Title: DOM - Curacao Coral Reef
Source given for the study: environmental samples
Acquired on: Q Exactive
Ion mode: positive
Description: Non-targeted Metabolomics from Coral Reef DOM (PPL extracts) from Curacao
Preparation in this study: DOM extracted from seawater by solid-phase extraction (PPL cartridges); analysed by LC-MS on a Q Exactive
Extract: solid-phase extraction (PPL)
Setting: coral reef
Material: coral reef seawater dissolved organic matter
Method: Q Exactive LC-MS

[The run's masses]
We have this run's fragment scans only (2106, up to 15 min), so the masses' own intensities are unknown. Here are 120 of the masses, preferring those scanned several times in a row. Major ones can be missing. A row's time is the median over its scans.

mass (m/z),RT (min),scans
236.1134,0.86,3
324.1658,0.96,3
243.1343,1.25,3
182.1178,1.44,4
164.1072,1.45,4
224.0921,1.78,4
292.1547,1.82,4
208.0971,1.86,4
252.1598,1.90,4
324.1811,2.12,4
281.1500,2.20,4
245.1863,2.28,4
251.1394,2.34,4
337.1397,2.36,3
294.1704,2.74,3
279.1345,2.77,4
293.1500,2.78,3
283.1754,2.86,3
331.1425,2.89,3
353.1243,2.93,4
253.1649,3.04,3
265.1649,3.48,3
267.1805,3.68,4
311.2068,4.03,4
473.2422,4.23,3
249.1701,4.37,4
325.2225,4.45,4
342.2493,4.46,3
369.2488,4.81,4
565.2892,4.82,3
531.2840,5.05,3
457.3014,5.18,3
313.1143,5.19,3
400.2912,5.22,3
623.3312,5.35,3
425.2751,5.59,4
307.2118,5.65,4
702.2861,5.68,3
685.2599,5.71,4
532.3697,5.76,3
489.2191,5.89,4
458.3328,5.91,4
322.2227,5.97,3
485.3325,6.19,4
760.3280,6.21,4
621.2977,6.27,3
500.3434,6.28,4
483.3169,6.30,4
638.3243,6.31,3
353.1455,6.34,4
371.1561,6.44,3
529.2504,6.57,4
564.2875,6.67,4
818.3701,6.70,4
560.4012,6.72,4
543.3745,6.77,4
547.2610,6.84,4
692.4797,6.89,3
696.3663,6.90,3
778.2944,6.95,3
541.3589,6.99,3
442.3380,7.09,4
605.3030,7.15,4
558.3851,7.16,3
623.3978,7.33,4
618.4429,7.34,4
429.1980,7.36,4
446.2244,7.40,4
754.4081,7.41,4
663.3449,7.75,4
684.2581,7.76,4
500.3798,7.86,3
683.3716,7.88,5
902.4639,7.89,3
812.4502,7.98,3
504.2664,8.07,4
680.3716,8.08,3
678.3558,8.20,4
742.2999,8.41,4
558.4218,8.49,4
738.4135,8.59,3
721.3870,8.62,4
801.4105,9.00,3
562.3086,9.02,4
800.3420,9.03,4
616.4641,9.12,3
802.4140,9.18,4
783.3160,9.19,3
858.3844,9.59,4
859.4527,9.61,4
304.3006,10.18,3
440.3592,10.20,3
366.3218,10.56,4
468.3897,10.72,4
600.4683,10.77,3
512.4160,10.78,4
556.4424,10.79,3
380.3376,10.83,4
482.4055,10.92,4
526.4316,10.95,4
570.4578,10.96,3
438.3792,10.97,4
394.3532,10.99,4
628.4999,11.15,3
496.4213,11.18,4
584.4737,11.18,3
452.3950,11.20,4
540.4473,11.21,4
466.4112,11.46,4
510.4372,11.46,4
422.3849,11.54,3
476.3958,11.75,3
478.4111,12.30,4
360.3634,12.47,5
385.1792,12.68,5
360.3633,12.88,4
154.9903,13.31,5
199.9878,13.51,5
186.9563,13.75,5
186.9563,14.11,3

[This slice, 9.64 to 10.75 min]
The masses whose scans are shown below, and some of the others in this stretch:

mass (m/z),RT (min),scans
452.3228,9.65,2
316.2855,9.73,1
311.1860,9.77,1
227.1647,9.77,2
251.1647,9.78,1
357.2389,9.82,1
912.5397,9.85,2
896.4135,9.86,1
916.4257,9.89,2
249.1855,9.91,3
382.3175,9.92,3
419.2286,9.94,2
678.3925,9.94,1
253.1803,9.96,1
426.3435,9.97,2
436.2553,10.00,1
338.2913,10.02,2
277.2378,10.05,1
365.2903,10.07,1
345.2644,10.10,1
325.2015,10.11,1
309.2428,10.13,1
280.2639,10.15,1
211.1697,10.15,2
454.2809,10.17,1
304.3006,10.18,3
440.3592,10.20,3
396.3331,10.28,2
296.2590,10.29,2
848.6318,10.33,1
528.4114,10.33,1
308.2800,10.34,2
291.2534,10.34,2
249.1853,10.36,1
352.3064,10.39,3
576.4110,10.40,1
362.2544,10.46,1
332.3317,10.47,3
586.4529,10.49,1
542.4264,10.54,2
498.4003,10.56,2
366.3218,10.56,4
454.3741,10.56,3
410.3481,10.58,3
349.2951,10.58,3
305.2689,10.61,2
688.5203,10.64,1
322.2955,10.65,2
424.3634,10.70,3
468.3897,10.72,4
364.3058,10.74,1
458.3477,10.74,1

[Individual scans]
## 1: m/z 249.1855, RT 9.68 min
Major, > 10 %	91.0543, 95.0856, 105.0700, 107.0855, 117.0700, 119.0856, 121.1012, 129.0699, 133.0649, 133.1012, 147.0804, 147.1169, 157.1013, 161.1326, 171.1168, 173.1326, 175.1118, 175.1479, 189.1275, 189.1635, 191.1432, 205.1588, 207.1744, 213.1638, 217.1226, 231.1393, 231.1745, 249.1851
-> Ion formula C16H25O2+; adduct and structure open. Confidence 1.00.
Peak formulas, by exact mass: 91.0543 C7H7+; 95.0856 C7H11+; 105.0700 C8H9+; 107.0855 C8H11+; 117.0700 C9H9+; 119.0856 C9H11+; 121.1012 C9H13+; 129.0699 C10H9+; 133.0649 C9H9O+; 133.1012 C10H13+; 147.0804 C10H11O+; 147.1169 C11H15+; 161.1326 C12H17+ (loss of C4H8O2); 171.1168 C13H15+; 173.1326 C13H17+ (loss of C3H8O2); 175.1118 C12H15O+ (loss of C4H10O); 175.1479 C13H19+ (loss of C3H6O2); 189.1275 C13H17O+ (loss of C3H8O); 189.1635 C14H21+ (loss of C2H4O2); 191.1432 C13H19O+ (loss of C3H6O); 205.1588 C14H21O+ (loss of C2H4O); 207.1744 C14H23O+ (loss of C2H2O); 213.1638 C16H21+ (loss of 2 H2O); 231.1745 C16H23O+ (loss of H2O); 249.1851 C16H25O2+ (precursor)

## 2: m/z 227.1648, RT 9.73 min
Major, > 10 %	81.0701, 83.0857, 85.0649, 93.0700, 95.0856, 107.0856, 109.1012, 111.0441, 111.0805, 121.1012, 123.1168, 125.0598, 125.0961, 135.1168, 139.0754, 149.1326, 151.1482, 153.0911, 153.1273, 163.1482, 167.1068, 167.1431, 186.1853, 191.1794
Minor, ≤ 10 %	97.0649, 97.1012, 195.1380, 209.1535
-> Ion C13H23O3+, likely [M+H]+ of C13H22O3; structure open. Confidence 0.82.
Peak formulas, by exact mass: 81.0701 C6H9+; 83.0857 C6H11+; 85.0649 C5H9O+; 93.0700 C7H9+; 95.0856 C7H11+; 97.0649 C6H9O+; 97.1012 C7H13+; 107.0856 C8H11+; 109.1012 C8H13+; 111.0441 C6H7O2+; 111.0805 C7H11O+; 121.1012 C9H13+; 123.1168 C9H15+; 125.0598 C7H9O2+; 125.0961 C8H13O+; 135.1168 C10H15+ (loss of C3H8O3); 139.0754 C8H11O2+ (loss of C5H12O); 149.1326 C11H17+ (loss of C2H6O3); 151.1482 C11H19+ (loss of C2H4O3); 153.0911 C9H13O2+ (loss of C4H10O); 153.1273 C10H17O+ (loss of C3H6O2); 163.1482 C12H19+ (loss of CH2O2 + H2O); 167.1068 C10H15O2+ (loss of C3H8O); 167.1431 C11H19O+ (loss of C2H4O2); 195.1380 C12H19O2+ (loss of CH4O); 209.1535 C13H21O2+ (loss of H2O)

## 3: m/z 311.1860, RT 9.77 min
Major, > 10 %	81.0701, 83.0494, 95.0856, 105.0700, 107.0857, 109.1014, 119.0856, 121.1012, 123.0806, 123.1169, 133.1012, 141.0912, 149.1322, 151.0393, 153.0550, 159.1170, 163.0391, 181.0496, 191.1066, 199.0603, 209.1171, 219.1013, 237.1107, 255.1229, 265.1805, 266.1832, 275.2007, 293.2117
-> Ion C17H27O5+, likely [M+H]+ of C17H26O5; structure open. Confidence 0.78.
Peak formulas, by exact mass: 81.0701 C6H9+; 83.0494 C5H7O+; 95.0856 C7H11+; 105.0700 C8H9+; 107.0857 C8H11+; 109.1014 C8H13+; 119.0856 C9H11+; 121.1012 C9H13+; 123.0806 C8H11O+; 123.1169 C9H15+; 133.1012 C10H13+; 141.0912 C8H13O2+; 149.1322 C11H17+; 151.0393 C8H7O3+; 153.0550 C8H9O3+; 159.1170 C12H15+; 163.0391 C9H7O3+; 181.0496 C9H9O4+; 191.1066 C12H15O2+; 199.0603 C9H11O5+; 209.1171 C12H17O3+; 255.1229 C13H19O5+ (loss of C4H8); 265.1805 C16H25O3+ (loss of CH2O2)

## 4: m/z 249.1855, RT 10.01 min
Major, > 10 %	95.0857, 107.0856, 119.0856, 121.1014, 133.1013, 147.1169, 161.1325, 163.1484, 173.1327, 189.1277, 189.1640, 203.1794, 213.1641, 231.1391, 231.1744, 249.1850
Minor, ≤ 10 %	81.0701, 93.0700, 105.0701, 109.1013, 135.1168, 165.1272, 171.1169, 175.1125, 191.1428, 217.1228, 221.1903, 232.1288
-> Ion formula C16H25O2+; adduct and structure open. Confidence 1.00.
Peak formulas, by exact mass: 81.0701 C6H9+; 93.0700 C7H9+; 95.0857 C7H11+; 105.0701 C8H9+; 107.0856 C8H11+; 109.1013 C8H13+; 119.0856 C9H11+; 121.1014 C9H13+; 133.1013 C10H13+; 135.1168 C10H15+; 147.1169 C11H15+; 161.1325 C12H17+ (loss of C4H8O2); 163.1484 C12H19+ (loss of C4H6O2); 165.1272 C11H17O+ (loss of C5H8O); 171.1169 C13H15+; 173.1327 C13H17+ (loss of C3H8O2); 175.1125 C12H15O+ (loss of C4H10O); 189.1277 C13H17O+ (loss of C3H8O); 189.1640 C14H21+ (loss of C2H4O2); 191.1428 C13H19O+ (loss of C3H6O); 203.1794 C15H23+ (loss of CH2O2); 213.1641 C16H21+ (loss of 2 H2O); 221.1903 C15H25O+ (loss of CO); 231.1744 C16H23O+ (loss of H2O); 249.1850 C16H25O2+ (precursor)

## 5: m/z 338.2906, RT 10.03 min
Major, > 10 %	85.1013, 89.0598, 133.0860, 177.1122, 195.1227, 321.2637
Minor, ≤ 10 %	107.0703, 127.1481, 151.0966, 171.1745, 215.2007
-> Ion C17H40NO5+, likely [M+NH4]+ of C17H36O5; structure open. Confidence 1.00. Class: Organooxygen compounds.
Chance of each structure for C17H36O5 [M+NH4]+: 0.34 2-[2-[2-(2-nonoxyethoxy)ethoxy]ethoxy]ethanol, CCCCCCCCCOCCOCCOCCOCCO; 0.06 2-[2-[2-[2-(7-methyloctoxy)ethoxy]ethoxy]ethoxy]ethanol, CC(C)CCCCCCOCCOCCOCCOCCO; 0.60 none of these
Peak formulas, by exact mass: 85.1013 C6H13+; 107.0703 C4H11O3+; 151.0966 C6H15O4+; 195.1227 C8H19O5+; 321.2637 C17H37O5+ (loss of NH3)

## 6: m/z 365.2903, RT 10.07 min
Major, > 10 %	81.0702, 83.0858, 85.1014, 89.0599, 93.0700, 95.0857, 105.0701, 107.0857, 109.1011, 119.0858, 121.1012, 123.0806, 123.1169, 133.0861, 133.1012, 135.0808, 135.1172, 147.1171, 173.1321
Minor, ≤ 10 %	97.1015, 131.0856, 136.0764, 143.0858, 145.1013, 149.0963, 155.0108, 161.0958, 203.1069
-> Tentative formulas, best first: C19H41O6+, score 0.84. Top candidate: [M+H]+ of C19H40O6. If C19H41O6+: assigned ions: 173.1321 C13H17+, 161.0958 C11H13O+, 149.0963 C10H13O+, 147.1171 C11H15+, 145.1013 C11H13+, 143.0858 C11H11+, 135.1172 C10H15+, 135.0808 C9H11O+, 133.1012 C10H13+, 133.0861 C6H13O3+, 131.0856 C10H11+, 123.1169 C9H15+, 123.0806 C8H11O+, 121.1012 C9H13+, 119.0858 C9H11+, 109.1011 C8H13+, 107.0857 C8H11+, 105.0701 C8H9+, 97.1015 C7H13+, 95.0857 C7H11+, 93.0700 C7H9+, 89.0599 C4H9O2+, 85.1014 C6H13+, 83.0858 C6H11+, 81.0702 C6H9+.

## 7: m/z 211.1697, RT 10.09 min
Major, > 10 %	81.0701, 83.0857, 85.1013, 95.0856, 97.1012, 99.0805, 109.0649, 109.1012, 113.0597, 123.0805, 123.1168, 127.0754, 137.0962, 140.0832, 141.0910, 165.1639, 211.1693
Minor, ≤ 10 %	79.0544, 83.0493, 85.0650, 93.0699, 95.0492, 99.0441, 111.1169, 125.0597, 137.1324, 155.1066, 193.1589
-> Ion C13H23O2+, likely [M+H]+ of C13H22O2; structure open. Confidence 0.99.
Peak formulas, by exact mass: 81.0701 C6H9+; 83.0493 C5H7O+; 83.0857 C6H11+; 85.0650 C5H9O+; 85.1013 C6H13+; 95.0492 C6H7O+; 95.0856 C7H11+; 97.1012 C7H13+; 99.0805 C6H11O+; 109.0649 C7H9O+; 109.1012 C8H13+; 111.1169 C8H15+; 113.0597 C6H9O2+ (loss of C7H14); 123.0805 C8H11O+ (loss of C5H12O); 123.1168 C9H15+ (loss of C4H8O2); 125.0597 C7H9O2+ (loss of C6H14); 127.0754 C7H11O2+ (loss of C6H12); 137.0962 C9H13O+ (loss of C4H10O); 141.0910 C8H13O2+ (loss of C5H10); 155.1066 C9H15O2+ (loss of C4H8); 165.1639 C12H21+ (loss of CH2O2); 211.1693 C13H23O2+ (precursor)

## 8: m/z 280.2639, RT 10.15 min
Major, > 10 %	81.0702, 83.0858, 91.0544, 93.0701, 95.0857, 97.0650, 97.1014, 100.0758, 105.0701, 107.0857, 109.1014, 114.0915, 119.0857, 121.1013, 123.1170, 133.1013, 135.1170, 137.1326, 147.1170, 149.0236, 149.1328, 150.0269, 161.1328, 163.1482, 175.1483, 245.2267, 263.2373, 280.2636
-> Tentatively the lipid FA 18:2 amide (C18H33NO, [M+H]+). Confidence 0.60.
Peak formulas, by exact mass: 81.0702 C6H9+; 83.0858 C6H11+; 91.0544 C7H7+; 93.0701 C7H9+; 95.0857 C7H11+; 97.0650 C6H9O+; 97.1014 C7H13+; 100.0758 C5H10NO+; 105.0701 C8H9+; 107.0857 C8H11+; 109.1014 C8H13+; 114.0915 C6H12NO+; 119.0857 C9H11+; 121.1013 C9H13+; 123.1170 C9H15+; 133.1013 C10H13+; 135.1170 C10H15+; 137.1326 C10H17+; 147.1170 C11H15+; 149.1328 C11H17+; 163.1482 C12H19+; 245.2267 C18H29+ (loss of H2O + NH3); 263.2373 C18H31O+ (loss of NH3); 280.2636 C18H34NO+ (precursor)

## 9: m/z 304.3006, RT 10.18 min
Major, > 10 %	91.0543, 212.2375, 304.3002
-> Ion formula C21H38N+; adduct and structure open. Confidence 1.00. Class: Benzene and substituted derivatives.
Peak formulas, by exact mass: 91.0543 C7H7+; 212.2375 C14H30N+ (loss of C7H8); 304.3002 C21H38N+ (precursor)

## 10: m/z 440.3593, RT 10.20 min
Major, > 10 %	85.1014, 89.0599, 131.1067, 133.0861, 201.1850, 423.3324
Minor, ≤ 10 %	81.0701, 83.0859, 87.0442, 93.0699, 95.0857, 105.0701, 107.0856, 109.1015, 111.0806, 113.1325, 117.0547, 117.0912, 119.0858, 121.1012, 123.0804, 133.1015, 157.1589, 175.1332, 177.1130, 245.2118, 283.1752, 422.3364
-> Ion C22H50NO7+, likely [M+NH4]+ of C22H46O7; structure open. Confidence 0.96. Class: Organooxygen compounds.
Chance of each structure for C22H46O7 [M+NH4]+: 0.10 CCCCCCCCOCCOCCOCCOCCOCCOCCOCC; 0.08 CCCCCCCCCCOCCOCCOCCOCCOCCOCCO; 0.82 none of these
Peak formulas, by exact mass: 81.0701 C6H9+; 83.0859 C6H11+; 85.1014 C6H13+; 87.0442 C4H7O2+; 89.0599 C4H9O2+; 95.0857 C7H11+; 105.0701 C8H9+; 109.1015 C8H13+; 113.1325 C8H17+; 117.0547 C5H9O3+; 117.0912 C6H13O2+; 119.0858 C9H11+; 121.1012 C9H13+; 123.0804 C8H11O+; 131.1067 C7H15O2+; 133.0861 C6H13O3+; 157.1589 C10H21O+; 177.1130 C8H17O4+; 201.1850 C12H25O2+; 283.1752 C12H27O7+; 423.3324 C22H47O7+ (loss of NH3)

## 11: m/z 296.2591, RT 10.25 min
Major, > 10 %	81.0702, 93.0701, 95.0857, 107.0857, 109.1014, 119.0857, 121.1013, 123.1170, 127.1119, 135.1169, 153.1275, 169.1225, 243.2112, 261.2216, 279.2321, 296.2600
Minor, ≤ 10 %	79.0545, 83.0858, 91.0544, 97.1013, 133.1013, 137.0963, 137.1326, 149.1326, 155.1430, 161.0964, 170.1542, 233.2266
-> Ion formula C18H34NO2+; adduct and structure open. Confidence 0.98.
Peak formulas, by exact mass: 79.0545 C6H7+; 81.0702 C6H9+; 83.0858 C6H11+; 91.0544 C7H7+; 93.0701 C7H9+; 95.0857 C7H11+; 97.1013 C7H13+; 107.0857 C8H11+; 109.1014 C8H13+; 119.0857 C9H11+; 121.1013 C9H13+; 123.1170 C9H15+; 127.1119 C8H15O+; 133.1013 C10H13+; 135.1169 C10H15+; 137.0963 C9H13O+; 137.1326 C10H17+; 149.1326 C11H17+; 153.1275 C10H17O+; 155.1430 C10H19O+; 161.0964 C11H13O+; 169.1225 C10H17O2+; 170.1542 C10H20NO+; 233.2266 C17H29+ (loss of CH5NO2); 243.2112 C18H27+ (loss of 2 H2O + NH3); 261.2216 C18H29O+ (loss of H2O + NH3); 279.2321 C18H31O2+ (loss of NH3); 296.2600 C18H34NO2+ (precursor)

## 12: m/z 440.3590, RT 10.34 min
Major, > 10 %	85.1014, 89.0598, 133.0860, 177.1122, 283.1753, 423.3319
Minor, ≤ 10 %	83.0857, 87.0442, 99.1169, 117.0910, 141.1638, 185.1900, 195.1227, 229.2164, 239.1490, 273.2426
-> Ion C22H50NO7+, likely [M+NH4]+ of C22H46O7; structure open. Confidence 1.00. Class: Organooxygen compounds.
Chance of each structure for C22H46O7 [M+NH4]+: 0.45 CCCCCCCCCCOCCOCCOCCOCCOCCOCCO; 0.06 CC(C)CCCCCCCOCCOCCOCCOCCOCCOCCO; 0.49 none of these
Peak formulas, by exact mass: 85.1014 C6H13+; 89.0598 C4H9O2+; 133.0860 C6H13O3+; 177.1122 C8H17O4+; 229.2164 C14H29O2+; 283.1753 C12H27O7+; 423.3319 C22H47O7+ (loss of NH3)

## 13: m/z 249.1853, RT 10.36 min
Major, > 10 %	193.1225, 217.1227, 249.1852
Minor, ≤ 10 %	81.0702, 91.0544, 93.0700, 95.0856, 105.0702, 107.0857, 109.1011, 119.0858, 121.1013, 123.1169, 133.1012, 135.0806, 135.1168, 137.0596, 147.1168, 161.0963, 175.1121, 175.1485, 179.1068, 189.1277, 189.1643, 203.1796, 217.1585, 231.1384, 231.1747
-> Ion C16H25O2+, likely [M+H]+ of C16H24O2; structure open. Confidence 0.83.
Peak formulas, by exact mass: 81.0702 C6H9+; 91.0544 C7H7+; 93.0700 C7H9+; 95.0856 C7H11+; 105.0702 C8H9+; 107.0857 C8H11+; 109.1011 C8H13+; 119.0858 C9H11+; 121.1013 C9H13+; 123.1169 C9H15+; 133.1012 C10H13+; 135.0806 C9H11O+; 135.1168 C10H15+; 137.0596 C8H9O2+; 147.1168 C11H15+; 161.0963 C11H13O+ (loss of C5H12O); 175.1121 C12H15O+ (loss of C4H10O); 175.1485 C13H19+ (loss of C3H6O2); 179.1068 C11H15O2+ (loss of C5H10); 189.1277 C13H17O+ (loss of C3H8O); 189.1643 C14H21+ (loss of C2H4O2); 193.1225 C12H17O2+ (loss of C4H8); 203.1796 C15H23+ (loss of CH2O2); 217.1585 C15H21O+ (loss of CH4O); 231.1747 C16H23O+ (loss of H2O); 249.1852 C16H25O2+ (precursor)

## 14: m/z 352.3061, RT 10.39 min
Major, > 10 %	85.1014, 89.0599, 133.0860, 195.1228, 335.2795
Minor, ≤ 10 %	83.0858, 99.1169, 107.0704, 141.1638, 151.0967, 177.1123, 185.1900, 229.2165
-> Ion C18H42NO5+, likely [M+NH4]+ of C18H38O5; structure open. Confidence 0.99. Class: Organooxygen compounds.
Chance of each structure for C18H38O5 [M+NH4]+: 0.37 2-[2-[2-(2-decoxyethoxy)ethoxy]ethoxy]ethanol, CCCCCCCCCCOCCOCCOCCOCCO; 0.05 2-[2-[2-[2-(8-methylnonoxy)ethoxy]ethoxy]ethoxy]ethanol, CC(C)CCCCCCCOCCOCCOCCOCCO; 0.58 none of these
Peak formulas, by exact mass: 85.1014 C6H13+; 107.0704 C4H11O3+; 151.0967 C6H15O4+; 195.1228 C8H19O5+; 335.2795 C18H39O5+ (loss of NH3)

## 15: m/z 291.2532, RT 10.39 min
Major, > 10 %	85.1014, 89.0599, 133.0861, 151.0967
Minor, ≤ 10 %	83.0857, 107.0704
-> Ion formula C16H35O4+; adduct and structure open. Confidence 1.00. Class: Organooxygen compounds.
Peak formulas, by exact mass: 85.1014 C6H13+; 107.0704 C4H11O3+; 151.0967 C6H15O4+

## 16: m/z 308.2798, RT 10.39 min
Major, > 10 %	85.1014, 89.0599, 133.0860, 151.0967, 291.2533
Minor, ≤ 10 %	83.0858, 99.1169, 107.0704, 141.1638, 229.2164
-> Tentatively 2-[2-(2-decoxyethoxy)ethoxy]ethanol, CCCCCCCCCCOCCOCCOCCO or a related isomer (C16H34O4, [M+NH4]+). Confidence 0.56. Class: Organooxygen compounds.
Peak formulas, by exact mass: 85.1014 C6H13+; 107.0704 C4H11O3+; 151.0967 C6H15O4+; 291.2533 C16H35O4+ (loss of NH3)

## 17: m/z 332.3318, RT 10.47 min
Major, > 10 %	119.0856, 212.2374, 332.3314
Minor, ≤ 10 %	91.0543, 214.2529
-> Ion formula C23H42N+; adduct and structure open. Confidence 1.00. Class: Benzene and substituted derivatives.
Peak formulas, by exact mass: 91.0543 C7H7+; 119.0856 C9H11+; 212.2374 C14H30N+; 332.3314 C23H42N+ (precursor)

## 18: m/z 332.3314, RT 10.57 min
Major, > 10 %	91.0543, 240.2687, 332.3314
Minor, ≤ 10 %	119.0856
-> Ion formula C23H42N+; adduct and structure open. Confidence 1.00. Class: Benzene and substituted derivatives.
Peak formulas, by exact mass: 91.0543 C7H7+; 119.0856 C9H11+; 240.2687 C16H34N+ (loss of C7H8); 332.3314 C23H42N+ (precursor)

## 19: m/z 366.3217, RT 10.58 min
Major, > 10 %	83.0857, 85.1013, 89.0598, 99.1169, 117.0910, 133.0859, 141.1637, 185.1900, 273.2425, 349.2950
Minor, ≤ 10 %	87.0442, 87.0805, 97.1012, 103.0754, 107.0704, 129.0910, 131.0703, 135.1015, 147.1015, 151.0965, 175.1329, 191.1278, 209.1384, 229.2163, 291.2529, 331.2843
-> Ion C19H44NO5+, likely [M+NH4]+ of C19H40O5; structure open. Confidence 0.99. Class: Organooxygen compounds.
Peak formulas, by exact mass: 83.0857 C6H11+; 85.1013 C6H13+; 87.0442 C4H7O2+; 97.1012 C7H13+; 99.1169 C7H15+; 103.0754 C5H11O2+; 117.0910 C6H13O2+; 141.1637 C10H21+; 185.1900 C12H25O+; 191.1278 C9H19O4+; 209.1384 C9H21O5+; 273.2425 C16H33O3+; 349.2950 C19H41O5+ (loss of NH3)

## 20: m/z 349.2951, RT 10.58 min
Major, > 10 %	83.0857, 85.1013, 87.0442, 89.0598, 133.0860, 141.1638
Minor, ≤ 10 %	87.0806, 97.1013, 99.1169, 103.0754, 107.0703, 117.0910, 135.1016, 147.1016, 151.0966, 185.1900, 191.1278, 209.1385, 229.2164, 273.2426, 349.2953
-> Elutes with scan 19, and the two masses fit one molecule, C19H40O5, as [M+NH4]+ there and [M+H]+ here. The ion is then C19H41O5+.
Peak formulas, by exact mass: 83.0857 C6H11+; 85.1013 C6H13+; 87.0442 C4H7O2+; 97.1013 C7H13+; 99.1169 C7H15+; 103.0754 C5H11O2+; 117.0910 C6H13O2+; 141.1638 C10H21+; 185.1900 C12H25O+; 349.2953 C19H41O5+ (precursor)

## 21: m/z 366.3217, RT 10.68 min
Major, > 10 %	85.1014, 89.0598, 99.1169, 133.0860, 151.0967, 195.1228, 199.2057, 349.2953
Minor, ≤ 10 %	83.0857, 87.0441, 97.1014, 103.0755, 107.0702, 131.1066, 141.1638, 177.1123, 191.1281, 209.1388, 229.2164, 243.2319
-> Ion C19H44NO5+, likely [M+NH4]+ of C19H40O5; structure open. Confidence 0.99. Class: Organooxygen compounds.
Peak formulas, by exact mass: 85.1014 C6H13+; 99.1169 C7H15+; 103.0755 C5H11O2+; 141.1638 C10H21+; 151.0967 C6H15O4+; 191.1281 C9H19O4+; 195.1228 C8H19O5+; 199.2057 C13H27O+; 349.2953 C19H41O5+ (loss of NH3)

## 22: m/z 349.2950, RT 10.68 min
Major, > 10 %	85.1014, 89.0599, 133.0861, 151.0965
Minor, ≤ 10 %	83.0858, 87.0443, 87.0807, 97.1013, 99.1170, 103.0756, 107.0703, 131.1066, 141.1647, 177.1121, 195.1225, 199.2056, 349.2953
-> Elutes with scan 19, and the two masses fit one molecule, C19H40O5, as [M+NH4]+ there and [M+H]+ here. That would make the ion C19H41O5+.
Peak formulas, by exact mass: 83.0858 C6H11+; 85.1014 C6H13+; 99.1170 C7H15+; 103.0756 C5H11O2+; 141.1647 C10H21+; 151.0965 C6H15O4+; 195.1225 C8H19O5+; 349.2953 C19H41O5+ (precursor)

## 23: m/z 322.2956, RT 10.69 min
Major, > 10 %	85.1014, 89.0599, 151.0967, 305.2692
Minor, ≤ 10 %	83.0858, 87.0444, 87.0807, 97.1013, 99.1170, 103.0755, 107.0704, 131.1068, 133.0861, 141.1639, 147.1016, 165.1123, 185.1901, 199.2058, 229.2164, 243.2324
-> Ion C17H40NO4+, likely [M+NH4]+ of C17H36O4; structure open. Confidence 0.97. Class: Organooxygen compounds.
Chance of each structure for C17H36O4 [M+NH4]+: 0.21 2-[2-(2-undecoxyethoxy)ethoxy]ethanol, CCCCCCCCCCCOCCOCCOCCO; 0.79 none of these
Peak formulas, by exact mass: 83.0858 C6H11+; 85.1014 C6H13+; 87.0807 C5H11O+; 99.1170 C7H15+; 103.0755 C5H11O2+; 107.0704 C4H11O3+; 141.1639 C10H21+; 151.0967 C6H15O4+; 243.2324 C15H31O2+; 305.2692 C17H37O4+ (loss of NH3)

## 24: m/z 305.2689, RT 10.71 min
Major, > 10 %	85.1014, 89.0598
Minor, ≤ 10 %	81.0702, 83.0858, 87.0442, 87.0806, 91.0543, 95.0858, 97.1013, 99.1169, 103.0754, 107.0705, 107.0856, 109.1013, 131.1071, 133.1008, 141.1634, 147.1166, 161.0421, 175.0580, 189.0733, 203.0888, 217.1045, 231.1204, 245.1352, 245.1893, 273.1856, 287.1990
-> Comes out with scan 23, and the two masses fit one molecule, C17H36O4, as [M+NH4]+ there and [M+H]+ here. The ion is then C17H37O4+.
Peak formulas, by exact mass: 83.0858 C6H11+; 85.1014 C6H13+; 87.0442 C4H7O2+; 87.0806 C5H11O+; 97.1013 C7H13+; 99.1169 C7H15+; 103.0754 C5H11O2+; 107.0705 C4H11O3+

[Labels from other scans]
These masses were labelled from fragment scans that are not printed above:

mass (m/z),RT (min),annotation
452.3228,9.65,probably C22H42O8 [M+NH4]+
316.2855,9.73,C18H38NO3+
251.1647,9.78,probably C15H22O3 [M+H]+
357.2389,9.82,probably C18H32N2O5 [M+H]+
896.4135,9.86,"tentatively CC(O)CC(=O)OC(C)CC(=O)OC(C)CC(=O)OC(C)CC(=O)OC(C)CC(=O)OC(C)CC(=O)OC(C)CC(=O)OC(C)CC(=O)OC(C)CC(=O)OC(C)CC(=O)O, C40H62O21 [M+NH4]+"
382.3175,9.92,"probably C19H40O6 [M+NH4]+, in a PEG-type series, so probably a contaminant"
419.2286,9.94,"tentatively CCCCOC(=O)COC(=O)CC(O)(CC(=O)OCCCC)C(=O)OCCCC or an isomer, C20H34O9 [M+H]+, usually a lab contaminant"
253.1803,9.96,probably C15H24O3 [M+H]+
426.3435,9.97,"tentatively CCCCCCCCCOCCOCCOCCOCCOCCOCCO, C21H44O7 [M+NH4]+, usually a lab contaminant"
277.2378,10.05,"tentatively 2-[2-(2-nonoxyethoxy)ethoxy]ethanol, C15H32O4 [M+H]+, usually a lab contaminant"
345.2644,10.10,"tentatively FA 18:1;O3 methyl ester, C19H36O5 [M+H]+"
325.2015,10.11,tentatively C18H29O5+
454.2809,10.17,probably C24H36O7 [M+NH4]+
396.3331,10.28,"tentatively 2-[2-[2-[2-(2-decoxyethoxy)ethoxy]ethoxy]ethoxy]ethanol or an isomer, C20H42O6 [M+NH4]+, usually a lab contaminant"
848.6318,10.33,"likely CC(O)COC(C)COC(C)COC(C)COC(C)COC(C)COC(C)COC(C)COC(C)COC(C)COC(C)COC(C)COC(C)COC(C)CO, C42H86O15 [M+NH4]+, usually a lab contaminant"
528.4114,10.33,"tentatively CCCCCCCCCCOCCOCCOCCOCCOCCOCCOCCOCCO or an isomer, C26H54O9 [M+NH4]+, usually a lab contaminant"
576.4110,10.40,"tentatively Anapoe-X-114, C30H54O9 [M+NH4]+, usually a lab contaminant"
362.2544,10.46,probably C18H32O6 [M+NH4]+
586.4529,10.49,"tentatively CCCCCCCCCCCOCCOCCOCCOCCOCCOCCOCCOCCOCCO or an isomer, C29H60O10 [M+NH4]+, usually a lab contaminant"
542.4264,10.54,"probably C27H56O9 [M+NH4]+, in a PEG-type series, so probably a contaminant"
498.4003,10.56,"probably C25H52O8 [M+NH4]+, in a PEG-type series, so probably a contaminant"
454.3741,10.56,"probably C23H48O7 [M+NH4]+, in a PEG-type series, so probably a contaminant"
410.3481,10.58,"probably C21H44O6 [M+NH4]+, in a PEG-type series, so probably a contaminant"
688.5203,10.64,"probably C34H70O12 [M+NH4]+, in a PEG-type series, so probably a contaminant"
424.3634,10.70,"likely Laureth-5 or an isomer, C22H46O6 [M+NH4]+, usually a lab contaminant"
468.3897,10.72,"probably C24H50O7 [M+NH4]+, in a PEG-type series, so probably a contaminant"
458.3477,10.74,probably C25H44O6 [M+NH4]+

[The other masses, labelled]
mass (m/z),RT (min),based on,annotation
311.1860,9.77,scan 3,probably C17H26O5 [M+H]+
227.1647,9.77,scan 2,probably C13H22O3 [M+H]+
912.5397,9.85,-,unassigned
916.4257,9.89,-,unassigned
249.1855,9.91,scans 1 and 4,C16H25O2+
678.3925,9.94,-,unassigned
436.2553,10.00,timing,"probably [M+NH4]+ of the molecule that gives 419.2286 (C20H34O9), usually a lab contaminant"
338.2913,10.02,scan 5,"probably C17H36O5 [M+NH4]+, in a PEG-type series, so probably a contaminant"
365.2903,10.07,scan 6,unassigned
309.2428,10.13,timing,probably [M+H-2H2O]+ of the molecule that gives 345.2644 (tentatively FA 18:1;O3 methyl ester)
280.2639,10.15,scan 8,"tentatively FA 18:2 amide, C18H33NO [M+H]+"
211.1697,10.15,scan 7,probably C13H22O2 [M+H]+
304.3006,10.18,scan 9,C21H38N+
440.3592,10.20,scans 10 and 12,"probably C22H46O7 [M+NH4]+, in a PEG-type series, so probably a contaminant"
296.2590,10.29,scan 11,C18H34NO2+
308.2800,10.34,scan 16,"tentatively 2-[2-(2-decoxyethoxy)ethoxy]ethanol or an isomer, C16H34O4 [M+NH4]+, usually a lab contaminant"
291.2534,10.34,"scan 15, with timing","probably [M+H]+ of the molecule that gives 308.2800 (tentatively 2-[2-(2-decoxyethoxy)ethoxy]ethanol or an isomer), usually a lab contaminant"
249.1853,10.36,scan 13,probably C16H24O2 [M+H]+
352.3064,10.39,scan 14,"probably C18H38O5 [M+NH4]+, in a PEG-type series, so probably a contaminant"
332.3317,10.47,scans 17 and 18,C23H42N+
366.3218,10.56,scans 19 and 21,"probably C19H40O5 [M+NH4]+, in a PEG-type series, so probably a contaminant"
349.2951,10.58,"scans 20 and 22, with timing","probably [M+H]+ of the molecule that gives 366.3218 (C19H40O5), in a PEG-type series, so probably a contaminant"
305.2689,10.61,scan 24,probably C17H36O4 [M+H]+
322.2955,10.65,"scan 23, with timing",probably [M+NH4]+ of the molecule that gives 305.2689 (C17H36O4)
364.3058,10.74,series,"probably an ethoxylated polymer, in a series 44.026 Da apart in neutral mass"

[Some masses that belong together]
- At 9.94 min, 2 masses probably come from one molecule, tentatively CCCCOC(=O)COC(=O)CC(O)(CC(=O)OCCCC)C(=O)OCCCC or an isomer (C20H34O9), usually a lab contaminant: 419.2286 [M+H]+ and 436.2553 [M+NH4]+.
- At 10.10 min, 2 masses probably come from one molecule, tentatively FA 18:1;O3 methyl ester (C19H36O5): 345.2644 [M+H]+ and 309.2428 [M+H-2H2O]+.
- At 10.34 min, 2 masses probably come from one molecule, tentatively 2-[2-(2-decoxyethoxy)ethoxy]ethanol or an isomer (C16H34O4), usually a lab contaminant: 308.2800 [M+NH4]+ and 291.2534 [M+H]+.
- At 10.56 min, 2 masses probably come from one molecule, C19H40O5, in a PEG-type series, so probably a contaminant: 366.3218 [M+NH4]+ and 349.2951 [M+H]+.
- At 10.61 min, 2 masses probably come from one molecule, C17H36O4: 305.2689 [M+H]+ and 322.2955 [M+NH4]+.